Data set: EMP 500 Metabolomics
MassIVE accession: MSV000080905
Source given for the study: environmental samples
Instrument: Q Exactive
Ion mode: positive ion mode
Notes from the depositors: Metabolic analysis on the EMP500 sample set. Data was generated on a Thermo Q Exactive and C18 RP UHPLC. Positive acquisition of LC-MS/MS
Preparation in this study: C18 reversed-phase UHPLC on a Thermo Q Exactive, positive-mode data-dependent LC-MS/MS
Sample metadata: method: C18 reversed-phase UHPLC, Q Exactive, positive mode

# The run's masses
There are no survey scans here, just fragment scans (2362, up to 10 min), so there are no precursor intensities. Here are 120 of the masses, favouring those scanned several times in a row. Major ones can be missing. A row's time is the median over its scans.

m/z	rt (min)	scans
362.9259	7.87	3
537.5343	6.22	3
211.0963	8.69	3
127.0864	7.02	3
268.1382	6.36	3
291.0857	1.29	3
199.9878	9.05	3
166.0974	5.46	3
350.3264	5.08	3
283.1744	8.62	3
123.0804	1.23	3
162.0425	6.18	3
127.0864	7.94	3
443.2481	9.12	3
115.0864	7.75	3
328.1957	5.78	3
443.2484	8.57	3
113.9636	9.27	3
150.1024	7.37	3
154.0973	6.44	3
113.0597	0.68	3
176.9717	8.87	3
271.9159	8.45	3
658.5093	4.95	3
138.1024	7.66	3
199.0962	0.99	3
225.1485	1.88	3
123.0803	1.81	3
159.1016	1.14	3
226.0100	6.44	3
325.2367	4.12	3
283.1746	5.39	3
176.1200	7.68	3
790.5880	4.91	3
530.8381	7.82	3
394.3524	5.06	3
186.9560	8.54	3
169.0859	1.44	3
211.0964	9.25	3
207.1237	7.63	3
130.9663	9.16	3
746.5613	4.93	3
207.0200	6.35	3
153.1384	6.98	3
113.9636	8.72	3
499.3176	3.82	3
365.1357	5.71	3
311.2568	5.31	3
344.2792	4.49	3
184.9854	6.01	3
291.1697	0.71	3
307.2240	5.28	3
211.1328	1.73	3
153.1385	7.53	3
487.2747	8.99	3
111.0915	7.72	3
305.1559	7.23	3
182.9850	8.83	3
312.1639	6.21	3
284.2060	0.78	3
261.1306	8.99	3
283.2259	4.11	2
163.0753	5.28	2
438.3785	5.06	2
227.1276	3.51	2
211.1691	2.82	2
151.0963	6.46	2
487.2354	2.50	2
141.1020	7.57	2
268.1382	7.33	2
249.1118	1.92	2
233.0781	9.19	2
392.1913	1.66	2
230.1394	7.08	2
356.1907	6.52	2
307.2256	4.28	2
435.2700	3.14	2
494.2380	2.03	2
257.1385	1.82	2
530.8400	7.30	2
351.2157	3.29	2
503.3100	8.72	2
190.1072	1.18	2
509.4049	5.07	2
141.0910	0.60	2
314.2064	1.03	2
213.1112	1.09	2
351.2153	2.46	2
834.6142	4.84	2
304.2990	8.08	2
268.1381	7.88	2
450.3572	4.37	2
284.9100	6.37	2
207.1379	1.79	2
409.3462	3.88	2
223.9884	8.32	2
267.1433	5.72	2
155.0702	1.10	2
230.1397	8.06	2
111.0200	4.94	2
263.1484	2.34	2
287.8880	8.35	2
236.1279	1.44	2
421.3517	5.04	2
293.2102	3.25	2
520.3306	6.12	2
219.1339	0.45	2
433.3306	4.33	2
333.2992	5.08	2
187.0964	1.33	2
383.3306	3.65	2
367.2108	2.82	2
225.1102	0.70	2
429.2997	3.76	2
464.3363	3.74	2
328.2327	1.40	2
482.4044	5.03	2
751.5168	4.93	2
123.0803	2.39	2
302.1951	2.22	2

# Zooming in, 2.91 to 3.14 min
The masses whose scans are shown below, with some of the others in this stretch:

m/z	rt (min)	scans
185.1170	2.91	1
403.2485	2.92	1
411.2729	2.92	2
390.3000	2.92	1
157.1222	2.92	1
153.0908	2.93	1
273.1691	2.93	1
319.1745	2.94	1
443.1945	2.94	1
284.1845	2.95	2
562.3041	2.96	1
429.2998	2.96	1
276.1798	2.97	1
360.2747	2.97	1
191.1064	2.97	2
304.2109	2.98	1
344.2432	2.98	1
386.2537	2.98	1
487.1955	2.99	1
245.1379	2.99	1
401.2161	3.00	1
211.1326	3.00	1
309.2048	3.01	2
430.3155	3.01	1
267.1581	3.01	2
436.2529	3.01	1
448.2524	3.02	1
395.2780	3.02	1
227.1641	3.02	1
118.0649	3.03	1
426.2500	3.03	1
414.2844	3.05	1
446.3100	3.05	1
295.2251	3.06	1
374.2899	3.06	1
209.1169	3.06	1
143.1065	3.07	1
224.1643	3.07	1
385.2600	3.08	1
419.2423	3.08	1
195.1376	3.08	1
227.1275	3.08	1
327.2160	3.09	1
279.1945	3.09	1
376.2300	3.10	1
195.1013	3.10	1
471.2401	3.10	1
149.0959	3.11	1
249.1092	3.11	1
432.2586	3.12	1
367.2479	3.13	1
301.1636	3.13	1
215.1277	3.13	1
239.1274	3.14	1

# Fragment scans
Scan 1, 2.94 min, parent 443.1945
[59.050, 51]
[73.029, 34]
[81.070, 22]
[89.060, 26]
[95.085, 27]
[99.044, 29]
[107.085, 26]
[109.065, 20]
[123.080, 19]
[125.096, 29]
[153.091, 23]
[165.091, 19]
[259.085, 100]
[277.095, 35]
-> Fragments with one fitting formula: 125.096 C8H13O+, 123.080 C8H11O+, 109.065 C7H9O+, 107.085 C8H11+, 99.044 C5H7O2+, 95.085 C7H11+, 89.060 C4H9O2+, 81.070 C6H9+, 73.029 C3H5O2+, 59.050 C3H7O+. No confident formula. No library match.

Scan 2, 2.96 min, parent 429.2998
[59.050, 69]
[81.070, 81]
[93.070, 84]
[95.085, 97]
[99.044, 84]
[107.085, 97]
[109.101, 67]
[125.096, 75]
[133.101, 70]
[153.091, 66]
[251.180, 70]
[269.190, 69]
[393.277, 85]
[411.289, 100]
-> Ion formula C27H41O4+; adduct and structure open. Estimated probability 1.00.
Peaks:
  59.050: C3H7O+
  81.070: C6H9+
  93.070: C7H9+
  95.085: C7H11+
  99.044: C5H7O2+
  107.085: C8H11+
  109.101: C8H13+
  125.096: C8H13O+
  133.101: C10H13+
  153.091: C9H13O2+
  251.180: C19H23+ (loss of C8H18O4)
  269.190: C19H25O+ (loss of C8H16O3)
  393.277: C27H37O2+ (loss of 2 H2O)
  411.289: C27H39O3+ (loss of H2O)

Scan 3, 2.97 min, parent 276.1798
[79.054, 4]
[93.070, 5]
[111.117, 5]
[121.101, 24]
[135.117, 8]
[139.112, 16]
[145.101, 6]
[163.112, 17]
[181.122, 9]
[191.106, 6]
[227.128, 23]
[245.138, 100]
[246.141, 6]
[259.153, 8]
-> Ion C13H26NO5+, likely [M+NH4]+ of C13H22O5; structure open. Estimated probability 0.99.
Peaks:
  93.070: C7H9+
  111.117: C8H15+ (loss of C5H11NO5)
  121.101: C9H13+
  135.117: C10H15+
  139.112: C9H15O+ (loss of C4H11NO4)
  145.101: C11H13+
  163.112: C11H15O+
  181.122: C11H17O2+
  191.106: C12H15O2+
  227.128: C12H19O4+
  245.138: C12H21O5+ (loss of CH5N)
  259.153: C13H23O5+ (loss of NH3)

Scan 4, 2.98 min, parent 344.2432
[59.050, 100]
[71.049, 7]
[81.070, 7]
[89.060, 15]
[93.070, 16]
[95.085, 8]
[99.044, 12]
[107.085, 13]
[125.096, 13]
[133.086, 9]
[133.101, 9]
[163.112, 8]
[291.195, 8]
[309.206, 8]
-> Ion C18H34NO5+, likely [M+NH4]+ of C18H30O5; structure open. Estimated probability 0.95.
Peaks:
  59.050: C3H7O+
  71.049: C4H7O+
  81.070: C6H9+
  93.070: C7H9+
  95.085: C7H11+
  99.044: C5H7O2+
  107.085: C8H11+
  125.096: C8H13O+
  133.101: C10H13+
  163.112: C11H15O+
  291.195: C18H27O3+ (loss of 2 H2O + NH3)
  309.206: C18H29O4+ (loss of H2O + NH3)

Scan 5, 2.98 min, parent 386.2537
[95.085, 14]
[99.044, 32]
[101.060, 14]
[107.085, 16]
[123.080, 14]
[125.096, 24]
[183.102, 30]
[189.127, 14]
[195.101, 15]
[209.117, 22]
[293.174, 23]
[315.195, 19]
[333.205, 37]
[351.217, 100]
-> Best ion formula, uncertain: C20H36NO6+. Estimated probability 0.85.
Peaks:
  95.085: C7H11+
  99.044: C5H7O2+
  101.060: C5H9O2+
  107.085: C8H11+
  123.080: C8H11O+
  125.096: C8H13O+
  183.102: C10H15O3+
  189.127: C13H17O+
  195.101: C11H15O3+ (loss of C9H21NO3)
  209.117: C12H17O3+ (loss of C8H19NO3)
  293.174: C17H25O4+
  315.195: C20H27O3+
  333.205: C20H29O4+ (loss of 2 H2O + NH3)
  351.217: C20H31O5+ (loss of H2O + NH3)

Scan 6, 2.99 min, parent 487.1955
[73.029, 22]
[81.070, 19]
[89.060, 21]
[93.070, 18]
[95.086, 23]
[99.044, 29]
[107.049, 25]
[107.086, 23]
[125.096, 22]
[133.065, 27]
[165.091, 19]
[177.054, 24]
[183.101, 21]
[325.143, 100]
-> Losses from the precursor: C6H10O5 to 325.143. Ranked ion formulas (unconfirmed): C26H31O9+ 0.87. Assuming C26H31O9+: assigned ions: 325.143 C20H21O4+, 183.101 C10H15O3+, 177.054 C10H9O3+, 165.091 C10H13O2+, 133.065 C9H9O+, 125.096 C8H13O+, 107.086 C8H11+, 107.049 C7H7O+, 99.044 C5H7O2+, 95.086 C7H11+, 93.070 C7H9+, 89.060 C4H9O2+, 81.070 C6H9+, 73.029 C3H5O2+. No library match.

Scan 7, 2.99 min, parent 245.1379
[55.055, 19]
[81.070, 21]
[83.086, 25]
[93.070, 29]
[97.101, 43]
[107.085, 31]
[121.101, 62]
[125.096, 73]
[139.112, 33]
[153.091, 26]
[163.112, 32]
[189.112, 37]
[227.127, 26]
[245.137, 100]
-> Ion formula C12H21O5+; adduct and structure open. Estimated probability 1.00.
Peaks:
  55.055: C4H7+ (loss of C8H14O5)
  81.070: C6H9+ (loss of C6H12O5)
  83.086: C6H11+ (loss of C6H10O5)
  93.070: C7H9+ (loss of C5H12O5)
  97.101: C7H13+ (loss of C5H8O5)
  107.085: C8H11+ (loss of C4H10O5)
  121.101: C9H13+ (loss of C3H8O5)
  125.096: C8H13O+ (loss of C4H8O4)
  139.112: C9H15O+ (loss of C3H6O4)
  153.091: C9H13O2+ (loss of C3H8O3)
  163.112: C11H15O+
  189.112: C9H17O4+ (loss of C3H4O)
  227.127: C12H19O4+ (loss of H2O)
  245.137: C12H21O5+ precursor

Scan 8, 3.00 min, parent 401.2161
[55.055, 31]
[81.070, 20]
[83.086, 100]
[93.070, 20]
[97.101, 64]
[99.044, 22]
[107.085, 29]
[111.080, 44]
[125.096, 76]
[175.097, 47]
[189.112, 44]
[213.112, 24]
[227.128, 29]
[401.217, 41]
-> Best ion formula, uncertain: C20H33O8+. Estimated probability 0.70.
Peaks:
  55.055: C4H7+
  81.070: C6H9+
  83.086: C6H11+
  93.070: C7H9+
  97.101: C7H13+
  99.044: C5H7O2+
  107.085: C8H11+
  111.080: C7H11O+
  125.096: C8H13O+
  175.097: C8H15O4+
  189.112: C9H17O4+
  213.112: C11H17O4+ (loss of C9H16O4)
  227.128: C12H19O4+ (loss of C8H14O4)
  401.217: C20H33O8+ precursor

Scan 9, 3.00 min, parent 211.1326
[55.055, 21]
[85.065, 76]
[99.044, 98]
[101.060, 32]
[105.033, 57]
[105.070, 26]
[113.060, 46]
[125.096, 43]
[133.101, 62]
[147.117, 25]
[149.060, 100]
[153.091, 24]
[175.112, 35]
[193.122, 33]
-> Ion formula C12H19O3+; adduct and structure open. Estimated probability 1.00.
Peaks:
  55.055: C4H7+ (loss of C8H12O3)
  85.065: C5H9O+ (loss of C7H10O2)
  99.044: C5H7O2+ (loss of C7H12O)
  101.060: C5H9O2+ (loss of C7H10O)
  105.033: C7H5O+
  105.070: C8H9+ (loss of C4H10O3)
  113.060: C6H9O2+ (loss of C6H10O)
  125.096: C8H13O+ (loss of C4H6O2)
  133.101: C10H13+ (loss of C2H6O3)
  147.117: C11H15+ (loss of CH2O2 + H2O)
  149.060: C9H9O2+
  153.091: C9H13O2+ (loss of C3H6O)
  175.112: C12H15O+ (loss of 2 H2O)
  193.122: C12H17O2+ (loss of H2O)

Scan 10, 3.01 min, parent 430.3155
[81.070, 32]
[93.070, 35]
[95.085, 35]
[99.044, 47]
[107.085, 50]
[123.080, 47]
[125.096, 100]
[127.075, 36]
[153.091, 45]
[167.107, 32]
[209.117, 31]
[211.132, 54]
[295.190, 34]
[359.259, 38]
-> Ion C23H44NO6+, likely [M+NH4]+ of C23H40O6; structure open. Estimated probability 0.73.
Peaks:
  81.070: C6H9+
  93.070: C7H9+
  95.085: C7H11+
  99.044: C5H7O2+
  107.085: C8H11+
  123.080: C8H11O+
  125.096: C8H13O+
  127.075: C7H11O2+
  153.091: C9H13O2+
  167.107: C10H15O2+
  209.117: C12H17O3+
  211.132: C12H19O3+
  359.259: C23H35O3+

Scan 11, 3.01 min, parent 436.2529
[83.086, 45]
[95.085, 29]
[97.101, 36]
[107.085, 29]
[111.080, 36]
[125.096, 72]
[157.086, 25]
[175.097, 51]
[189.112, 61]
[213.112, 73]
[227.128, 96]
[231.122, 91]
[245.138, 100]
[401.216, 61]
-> Best ion formula, uncertain: C20H38NO9+.
Peaks:
  83.086: C6H11+
  95.085: C7H11+
  97.101: C7H13+
  107.085: C8H11+
  111.080: C7H11O+
  125.096: C8H13O+
  157.086: C8H13O3+
  175.097: C8H15O4+
  189.112: C9H17O4+
  213.112: C11H17O4+
  227.128: C12H19O4+
  231.122: C11H19O5+
  245.138: C12H21O5+ (loss of C8H17NO4)
  401.216: C20H33O8+ (loss of H2O + NH3)

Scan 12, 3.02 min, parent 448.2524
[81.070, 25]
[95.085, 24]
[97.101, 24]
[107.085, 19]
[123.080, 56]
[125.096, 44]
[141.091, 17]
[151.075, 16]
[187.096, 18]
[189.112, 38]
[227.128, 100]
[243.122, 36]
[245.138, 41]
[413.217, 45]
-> Best ion formula, uncertain: C21H38NO9+.
Peaks:
  81.070: C6H9+
  95.085: C7H11+
  97.101: C7H13+
  107.085: C8H11+
  123.080: C8H11O+
  125.096: C8H13O+
  141.091: C8H13O2+
  151.075: C9H11O2+
  187.096: C9H15O4+
  189.112: C9H17O4+
  227.128: C12H19O4+
  243.122: C12H19O5+
  245.138: C12H21O5+
  413.217: C21H33O8+ (loss of H2O + NH3)

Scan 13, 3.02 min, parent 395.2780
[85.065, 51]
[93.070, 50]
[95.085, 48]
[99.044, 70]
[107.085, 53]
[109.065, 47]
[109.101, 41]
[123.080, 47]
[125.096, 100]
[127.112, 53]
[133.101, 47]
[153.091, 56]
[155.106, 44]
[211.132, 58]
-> Comes out with scan 10, and the two masses fit one molecule, C23H40O6, as [M+NH4]+ there and [M+H-H2O]+ here. So this ion is probably C23H39O5+.
Peaks:
  85.065: C5H9O+
  93.070: C7H9+
  95.085: C7H11+
  99.044: C5H7O2+
  107.085: C8H11+
  109.065: C7H9O+
  109.101: C8H13+
  123.080: C8H11O+
  125.096: C8H13O+
  127.112: C8H15O+
  133.101: C10H13+
  153.091: C9H13O2+
  155.106: C9H15O2+
  211.132: C12H19O3+ (loss of C11H20O2)

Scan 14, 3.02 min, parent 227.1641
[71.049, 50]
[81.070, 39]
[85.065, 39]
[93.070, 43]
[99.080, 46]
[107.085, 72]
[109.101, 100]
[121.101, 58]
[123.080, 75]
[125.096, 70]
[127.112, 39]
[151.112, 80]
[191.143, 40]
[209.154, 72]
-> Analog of 7-methylidene-10-oxo-4-propan-2-ylundec-5-enoic acid (C=C(C=CC(CCC(=O)O)C(C)C)CCC(C)=O); mass difference -26.0157, -C2H2. Likely C13H22O3, observed as [M+H]+. The scaffold is a hypothesis.
Peaks:
  71.049: C4H7O+ (loss of C9H16O2)
  81.070: C6H9+ (loss of C7H14O3)
  85.065: C5H9O+ (loss of C8H14O2)
  93.070: C7H9+ (loss of C6H14O3)
  107.085: C8H11+ (loss of C5H12O3)
  109.101: C8H13+ (loss of C5H10O3)
  121.101: C9H13+ (loss of C4H10O3)
  123.080: C8H11O+ (loss of C5H12O2)
  127.112: C8H15O+ (loss of C5H8O2)
  151.112: C10H15O+ (loss of C3H8O2)
  191.143: C13H19O+ (loss of 2 H2O)
  209.154: C13H21O2+ (loss of H2O)

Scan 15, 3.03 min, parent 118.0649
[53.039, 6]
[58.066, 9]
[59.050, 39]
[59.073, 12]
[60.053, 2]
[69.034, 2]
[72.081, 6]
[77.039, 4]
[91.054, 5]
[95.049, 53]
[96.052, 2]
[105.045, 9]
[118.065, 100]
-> Ion formula C8H8N+; adduct and structure open. A better scan would help confirm this.

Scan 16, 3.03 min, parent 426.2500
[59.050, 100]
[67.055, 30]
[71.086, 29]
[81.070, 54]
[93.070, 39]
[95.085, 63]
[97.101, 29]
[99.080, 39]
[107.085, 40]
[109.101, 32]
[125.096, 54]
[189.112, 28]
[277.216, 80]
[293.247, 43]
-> Fragments with one fitting formula: 125.096 C8H13O+, 109.101 C8H13+, 107.085 C8H11+, 99.080 C6H11O+, 97.101 C7H13+, 95.085 C7H11+, 93.070 C7H9+, 81.070 C6H9+, 71.086 C5H11+, 67.055 C5H7+, 59.050 C3H7O+. Ranked ion formulas (unconfirmed): C22H36NO7+ 0.32. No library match.

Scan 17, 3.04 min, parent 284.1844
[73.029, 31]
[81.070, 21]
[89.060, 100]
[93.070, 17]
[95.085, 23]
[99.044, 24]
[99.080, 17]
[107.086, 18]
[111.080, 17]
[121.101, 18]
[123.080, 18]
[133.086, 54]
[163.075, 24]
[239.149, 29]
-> Best ion formula, uncertain: C15H26NO4+. A better scan would help confirm this. Estimated probability 0.76.
Peaks:
  73.029: C3H5O2+
  81.070: C6H9+
  93.070: C7H9+ (loss of C8H17NO4)
  95.085: C7H11+ (loss of C8H15NO4)
  99.044: C5H7O2+ (loss of C10H19NO2)
  99.080: C6H11O+ (loss of C9H15NO3)
  107.086: C8H11+ (loss of C7H15NO4)
  111.080: C7H11O+ (loss of C8H15NO3)
  121.101: C9H13+ (loss of C6H13NO4)
  123.080: C8H11O+ (loss of C7H15NO3)

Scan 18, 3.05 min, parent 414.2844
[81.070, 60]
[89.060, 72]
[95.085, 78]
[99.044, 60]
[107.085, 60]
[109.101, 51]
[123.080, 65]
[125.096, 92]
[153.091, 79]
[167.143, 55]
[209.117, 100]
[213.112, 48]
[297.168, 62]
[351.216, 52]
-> Ion C22H40NO6+, likely [M+NH4]+ of C22H36O6; structure open. Estimated probability 0.91.
Peaks:
  81.070: C6H9+
  95.085: C7H11+
  99.044: C5H7O2+
  107.085: C8H11+
  109.101: C8H13+
  123.080: C8H11O+
  125.096: C8H13O+
  153.091: C9H13O2+
  167.143: C11H19O+
  209.117: C12H17O3+
  213.112: C11H17O4+
  297.168: C16H25O5+ (loss of C6H15NO)
  351.216: C20H31O5+

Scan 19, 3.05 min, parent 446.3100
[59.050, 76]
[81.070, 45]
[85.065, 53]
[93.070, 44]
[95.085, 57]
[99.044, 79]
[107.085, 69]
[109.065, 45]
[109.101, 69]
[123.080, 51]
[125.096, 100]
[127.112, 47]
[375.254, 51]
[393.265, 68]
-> Ion C23H44NO7+, likely [M+NH4]+ of C23H40O7; structure open. Estimated probability 0.91.
Peaks:
  59.050: C3H7O+
  81.070: C6H9+
  85.065: C5H9O+
  93.070: C7H9+
  95.085: C7H11+
  99.044: C5H7O2+
  107.085: C8H11+
  109.065: C7H9O+
  109.101: C8H13+
  123.080: C8H11O+
  125.096: C8H13O+
  127.112: C8H15O+
  375.254: C23H35O4+
  393.265: C23H37O5+ (loss of 2 H2O + NH3)

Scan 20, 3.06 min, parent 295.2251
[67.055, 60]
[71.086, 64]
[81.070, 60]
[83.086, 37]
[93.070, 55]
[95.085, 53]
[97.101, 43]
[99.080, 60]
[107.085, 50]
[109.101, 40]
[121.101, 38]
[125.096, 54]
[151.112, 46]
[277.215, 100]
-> Ion formula C18H31O3+; adduct and structure open. Possibly formed in the source. Estimated probability 1.00.
Peaks:
  67.055: C5H7+
  71.086: C5H11+
  81.070: C6H9+
  83.086: C6H11+
  93.070: C7H9+
  95.085: C7H11+
  97.101: C7H13+ (loss of C11H18O3)
  99.080: C6H11O+ (loss of C12H20O2)
  107.085: C8H11+ (loss of C10H20O3)
  109.101: C8H13+ (loss of C10H18O3)
  121.101: C9H13+ (loss of C9H18O3)
  125.096: C8H13O+ (loss of C10H18O2)
  151.112: C10H15O+ (loss of C8H16O2)
  277.215: C18H29O2+ (loss of H2O)

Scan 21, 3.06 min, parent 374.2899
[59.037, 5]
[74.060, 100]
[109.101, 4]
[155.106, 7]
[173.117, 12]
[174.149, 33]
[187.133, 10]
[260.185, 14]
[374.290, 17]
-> Best ion formula, uncertain: C20H40NO5+. A better scan would help confirm this. Estimated probability 0.85.
Peaks:
  74.060: C3H8NO+
  109.101: C8H13+
  155.106: C9H15O2+
  173.117: C9H17O3+
  174.149: C9H20NO2+
  187.133: C10H19O3+ (loss of C10H21NO2)
  260.185: C13H26NO4+ (loss of C7H14O)
  374.290: C20H40NO5+ precursor

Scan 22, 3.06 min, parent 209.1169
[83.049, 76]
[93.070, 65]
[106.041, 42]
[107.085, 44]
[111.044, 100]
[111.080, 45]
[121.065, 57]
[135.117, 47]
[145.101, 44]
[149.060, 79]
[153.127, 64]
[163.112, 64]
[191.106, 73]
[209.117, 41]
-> Ion formula C12H17O3+; adduct and structure open. Estimated probability 1.00.
Peaks:
  83.049: C5H7O+ (loss of C7H10O2)
  93.070: C7H9+ (loss of C5H8O3)
  106.041: C7H6O+•
  107.085: C8H11+ (loss of C4H6O3)
  111.044: C6H7O2+ (loss of C6H10O)
  111.080: C7H11O+ (loss of C5H6O2)
  121.065: C8H9O+ (loss of C4H8O2)
  135.117: C10H15+ (loss of C2H2O3)
  145.101: C11H13+ (loss of CH2O2 + H2O)
  149.060: C9H9O2+ (loss of C3H8O)
  153.127: C10H17O+ (loss of C2O2)
  163.112: C11H15O+ (loss of CH2O2)
  191.106: C12H15O2+ (loss of H2O)
  209.117: C12H17O3+ precursor

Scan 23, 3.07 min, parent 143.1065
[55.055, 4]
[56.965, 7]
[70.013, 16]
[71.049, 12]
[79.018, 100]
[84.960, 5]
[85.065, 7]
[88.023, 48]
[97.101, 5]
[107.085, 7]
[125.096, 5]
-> Ion C8H15O2+, likely [M+H]+ of C8H14O2; structure open. Much of the strong signal is not assigned to this ion.

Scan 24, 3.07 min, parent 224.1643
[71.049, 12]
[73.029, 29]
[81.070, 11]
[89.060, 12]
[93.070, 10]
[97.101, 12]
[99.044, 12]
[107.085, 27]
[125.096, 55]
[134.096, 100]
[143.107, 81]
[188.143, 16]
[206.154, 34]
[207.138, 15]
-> Ion formula C13H22NO2+; adduct and structure open. Estimated probability 1.00.
Peaks:
  71.049: C4H7O+ (loss of C9H15NO)
  73.029: C3H5O2+ (loss of C10H17N)
  81.070: C6H9+ (loss of C7H13NO2)
  93.070: C7H9+ (loss of C6H13NO2)
  97.101: C7H13+ (loss of C6H9NO2)
  99.044: C5H7O2+ (loss of C8H15N)
  107.085: C8H11+ (loss of C5H11NO2)
  125.096: C8H13O+ (loss of C5H9NO)
  134.096: C9H12N+ (loss of C4H10O2)
  143.107: C8H15O2+ (loss of C5H7N)
  188.143: C13H18N+ (loss of 2 H2O)
  206.154: C13H20NO+ (loss of H2O)
  207.138: C13H19O2+ (loss of NH3)

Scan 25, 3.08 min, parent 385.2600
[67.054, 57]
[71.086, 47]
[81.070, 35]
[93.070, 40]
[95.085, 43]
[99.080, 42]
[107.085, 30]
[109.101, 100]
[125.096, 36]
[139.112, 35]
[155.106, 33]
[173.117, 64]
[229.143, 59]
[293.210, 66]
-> A weak lead: MG 18:3;O2, C21H36O6, [M+H]+. Estimated probability 0.61.
Peaks:
  67.054: C5H7+
  71.086: C5H11+
  81.070: C6H9+
  93.070: C7H9+
  95.085: C7H11+
  99.080: C6H11O+
  107.085: C8H11+
  109.101: C8H13+
  125.096: C8H13O+
  139.112: C9H15O+
  155.106: C9H15O2+
  173.117: C9H17O3+
  229.143: C12H21O4+ (loss of C9H16O2)
  293.210: C18H29O3+ (loss of C3H8O3)

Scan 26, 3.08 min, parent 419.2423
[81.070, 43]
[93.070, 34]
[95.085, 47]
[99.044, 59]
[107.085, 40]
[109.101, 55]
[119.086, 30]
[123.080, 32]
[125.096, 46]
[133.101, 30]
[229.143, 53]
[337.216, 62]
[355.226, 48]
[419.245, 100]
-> Ion formula C24H35O6+; adduct and structure open. Estimated probability 0.94.
Peaks:
  81.070: C6H9+
  93.070: C7H9+
  95.085: C7H11+
  99.044: C5H7O2+
  107.085: C8H11+
  109.101: C8H13+
  119.086: C9H11+
  123.080: C8H11O+
  125.096: C8H13O+
  133.101: C10H13+
  229.143: C12H21O4+ (loss of C12H14O2)
  337.216: C23H29O2+
  355.226: C23H31O3+ (loss of CH2O2 + H2O)
  419.245: C24H35O6+ precursor

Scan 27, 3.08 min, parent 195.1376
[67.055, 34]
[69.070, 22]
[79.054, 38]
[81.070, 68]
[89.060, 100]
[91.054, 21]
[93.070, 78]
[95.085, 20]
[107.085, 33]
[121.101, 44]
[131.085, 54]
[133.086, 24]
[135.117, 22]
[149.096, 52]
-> Ion formula C12H19O2+; adduct and structure open. Estimated probability 1.00.
Peaks:
  67.055: C5H7+ (loss of C7H12O2)
  69.070: C5H9+ (loss of C7H10O2)
  79.054: C6H7+ (loss of C6H12O2)
  81.070: C6H9+ (loss of C6H10O2)
  91.054: C7H7+ (loss of C5H12O2)
  93.070: C7H9+ (loss of C5H10O2)
  95.085: C7H11+ (loss of C5H8O2)
  107.085: C8H11+ (loss of C4H8O2)
  121.101: C9H13+ (loss of C3H6O2)
  131.085: C10H11+
  135.117: C10H15+ (loss of C2H4O2)
  149.096: C10H13O+ (loss of C2H6O)

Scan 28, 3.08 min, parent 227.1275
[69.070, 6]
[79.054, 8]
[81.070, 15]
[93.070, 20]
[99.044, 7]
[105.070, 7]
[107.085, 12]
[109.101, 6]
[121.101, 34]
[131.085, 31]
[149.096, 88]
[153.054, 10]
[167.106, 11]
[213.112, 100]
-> Ion C12H19O4+, likely [M+H]+ of C12H18O4; structure open. Estimated probability 0.96.
Peaks:
  69.070: C5H9+ (loss of C7H10O4)
  79.054: C6H7+ (loss of C6H12O4)
  81.070: C6H9+ (loss of C6H10O4)
  93.070: C7H9+ (loss of C5H10O4)
  99.044: C5H7O2+ (loss of C7H12O2)
  105.070: C8H9+ (loss of C4H10O4)
  107.085: C8H11+ (loss of C4H8O4)
  109.101: C8H13+ (loss of C4H6O4)
  121.101: C9H13+ (loss of C3H6O4)
  131.085: C10H11+
  149.096: C10H13O+ (loss of C2H6O3)
  153.054: C8H9O3+ (loss of C4H10O)
  167.106: C10H15O2+ (loss of C2H4O2)
  213.112: C11H17O4+ (loss of CH2)

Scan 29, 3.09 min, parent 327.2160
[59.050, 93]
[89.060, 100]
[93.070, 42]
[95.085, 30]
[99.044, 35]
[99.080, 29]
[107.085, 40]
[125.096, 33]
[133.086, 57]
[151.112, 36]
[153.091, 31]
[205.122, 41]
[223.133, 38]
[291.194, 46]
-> Ion formula C18H31O5+; adduct and structure open. Estimated probability 0.98.
Peaks:
  59.050: C3H7O+
  93.070: C7H9+
  95.085: C7H11+
  99.044: C5H7O2+
  99.080: C6H11O+
  107.085: C8H11+
  125.096: C8H13O+
  151.112: C10H15O+ (loss of C8H16O4)
  153.091: C9H13O2+ (loss of C9H18O3)
  223.133: C13H19O3+ (loss of C5H12O2)
  291.194: C18H27O3+ (loss of 2 H2O)

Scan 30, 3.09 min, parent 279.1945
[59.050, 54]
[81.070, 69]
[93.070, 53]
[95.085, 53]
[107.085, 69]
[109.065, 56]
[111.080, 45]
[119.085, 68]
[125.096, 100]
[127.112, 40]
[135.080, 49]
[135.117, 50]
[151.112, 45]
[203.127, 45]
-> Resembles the [M+H-H2O]+ spectrum of FA 18:3;O2 (m/z 293.2111); the precursor differs by -CH2. That gives C17H27O3+. The link is tentative.
Peaks:
  81.070: C6H9+ (loss of C11H18O3)
  93.070: C7H9+ (loss of C10H18O3)
  95.085: C7H11+ (loss of C10H16O3)
  107.085: C8H11+ (loss of C9H16O3)
  109.065: C7H9O+ (loss of C10H18O2)
  111.080: C7H11O+ (loss of C10H16O2)
  119.085: C9H11+ (loss of C8H16O3)
  125.096: C8H13O+ (loss of C9H14O2)
  135.080: C9H11O+ (loss of C8H16O2)
  135.117: C10H15+ (loss of C7H12O3)
  151.112: C10H15O+ (loss of C7H12O2)

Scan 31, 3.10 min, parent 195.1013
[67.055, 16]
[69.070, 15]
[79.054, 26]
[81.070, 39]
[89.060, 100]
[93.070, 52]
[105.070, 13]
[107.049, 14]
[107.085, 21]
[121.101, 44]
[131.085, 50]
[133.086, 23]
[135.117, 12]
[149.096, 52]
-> Ion formula C11H15O3+; adduct and structure open. Estimated probability 1.00.
Peaks:
  67.055: C5H7+ (loss of C6H8O3)
  69.070: C5H9+ (loss of C6H6O3)
  79.054: C6H7+ (loss of C5H8O3)
  81.070: C6H9+ (loss of C5H6O3)
  93.070: C7H9+ (loss of C4H6O3)
  105.070: C8H9+ (loss of C3H6O3)
  107.049: C7H7O+ (loss of C4H8O2)
  107.085: C8H11+ (loss of C3H4O3)
  121.101: C9H13+ (loss of C2H2O3)
  131.085: C10H11+ (loss of CH2O2 + H2O)
  149.096: C10H13O+ (loss of CH2O2)

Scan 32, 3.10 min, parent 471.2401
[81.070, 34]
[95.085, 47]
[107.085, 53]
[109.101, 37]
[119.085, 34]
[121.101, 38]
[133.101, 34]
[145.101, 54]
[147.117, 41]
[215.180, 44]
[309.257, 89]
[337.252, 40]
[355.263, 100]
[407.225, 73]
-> Level 3: related to the [M+H]+ ion of 12-Ketolithocholic acid, CC(CCC(=O)O)C1CCC2C3CCC4CC(O)CCC4(C)C3CC(=O)C12C, with +O3S (+79.9568 Da). Likely C24H38O7S, observed as [M+H]+. Treat the relationship as a lead only.
Peaks:
  81.070: C6H9+
  95.085: C7H11+
  107.085: C8H11+
  109.101: C8H13+
  119.085: C9H11+
  121.101: C9H13+
  133.101: C10H13+
  145.101: C11H13+
  147.117: C11H15+
  215.180: C16H23+
  309.257: C23H33+
  407.225: C23H35O4S+ (loss of CH2O2 + H2O)

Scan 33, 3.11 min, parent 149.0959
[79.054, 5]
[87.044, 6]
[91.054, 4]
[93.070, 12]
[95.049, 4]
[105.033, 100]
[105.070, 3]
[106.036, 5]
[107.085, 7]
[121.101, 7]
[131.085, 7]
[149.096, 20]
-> Ion formula C10H13O+; adduct and structure open. Estimated probability 1.00.
Peaks:
  79.054: C6H7+ (loss of C4H6O)
  91.054: C7H7+ (loss of C3H6O)
  93.070: C7H9+ (loss of C3H4O)
  95.049: C6H7O+ (loss of C4H6)
  105.033: C7H5O+ (loss of C3H8)
  107.085: C8H11+ (loss of C2H2O)
  121.101: C9H13+ (loss of CO)
  131.085: C10H11+ (loss of H2O)
  149.096: C10H13O+ precursor

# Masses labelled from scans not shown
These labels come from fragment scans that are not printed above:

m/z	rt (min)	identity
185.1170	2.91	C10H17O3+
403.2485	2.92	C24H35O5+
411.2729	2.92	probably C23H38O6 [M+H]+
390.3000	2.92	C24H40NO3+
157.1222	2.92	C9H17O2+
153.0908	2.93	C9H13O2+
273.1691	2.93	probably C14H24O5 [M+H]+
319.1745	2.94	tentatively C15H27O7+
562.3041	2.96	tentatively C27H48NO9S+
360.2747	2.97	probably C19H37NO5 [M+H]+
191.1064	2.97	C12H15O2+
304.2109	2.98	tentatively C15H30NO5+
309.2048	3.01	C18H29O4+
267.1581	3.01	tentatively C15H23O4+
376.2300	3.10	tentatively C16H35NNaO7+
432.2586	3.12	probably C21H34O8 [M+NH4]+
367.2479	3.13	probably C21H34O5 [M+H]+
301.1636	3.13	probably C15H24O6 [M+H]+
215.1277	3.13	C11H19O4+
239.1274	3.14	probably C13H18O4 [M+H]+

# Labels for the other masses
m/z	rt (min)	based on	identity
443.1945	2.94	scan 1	no label
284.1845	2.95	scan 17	tentatively C15H26NO4+
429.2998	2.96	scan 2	C27H41O4+
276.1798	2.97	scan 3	probably C13H22O5 [M+NH4]+
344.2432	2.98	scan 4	probably C18H30O5 [M+NH4]+
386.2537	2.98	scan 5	tentatively C20H36NO6+
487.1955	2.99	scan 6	no label
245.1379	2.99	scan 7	C12H21O5+
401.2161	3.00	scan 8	tentatively C20H33O8+
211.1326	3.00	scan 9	C12H19O3+
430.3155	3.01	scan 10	probably C23H40O6 [M+NH4]+
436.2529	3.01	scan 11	tentatively C20H38NO9+
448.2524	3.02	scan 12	tentatively C21H38NO9+
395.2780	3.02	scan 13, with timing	probably [M+H-H2O]+ of the molecule that gives 430.3155 (C23H40O6)
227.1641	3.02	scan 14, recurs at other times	probably C13H22O3 [M+H]+ (perhaps background, or a peak's tail)
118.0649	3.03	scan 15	probably C8H8N+
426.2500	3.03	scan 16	no label
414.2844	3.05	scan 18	probably C22H36O6 [M+NH4]+
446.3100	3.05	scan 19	probably C23H40O7 [M+NH4]+
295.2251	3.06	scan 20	C18H31O3+
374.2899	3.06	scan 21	tentatively C20H40NO5+
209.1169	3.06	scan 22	C12H17O3+
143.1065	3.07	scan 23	probably C8H14O2 [M+H]+ (the spectrum may be mixed)
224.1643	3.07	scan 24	C13H22NO2+
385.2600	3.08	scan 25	tentatively MG 18:3;O2, C21H36O6 [M+H]+
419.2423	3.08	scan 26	C24H35O6+
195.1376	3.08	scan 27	C12H19O2+
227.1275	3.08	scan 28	probably C12H18O4 [M+H]+
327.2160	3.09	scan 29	C18H31O5+
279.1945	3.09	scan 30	C17H27O3+
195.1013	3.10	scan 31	C11H15O3+
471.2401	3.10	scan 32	probably C24H38O7S [M+H]+
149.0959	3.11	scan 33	C10H13O+
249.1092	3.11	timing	probably [M+Na]+ of the molecule that gives 227.1275 (C12H18O4)

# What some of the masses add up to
- At 3.01 min, 2 masses probably come from one molecule, C23H40O6: 430.3155 [M+NH4]+ and 395.2780 [M+H-H2O]+.
- At 3.08 min, 2 masses probably come from one molecule, C12H18O4: 227.1275 [M+H]+ and 249.1092 [M+Na]+.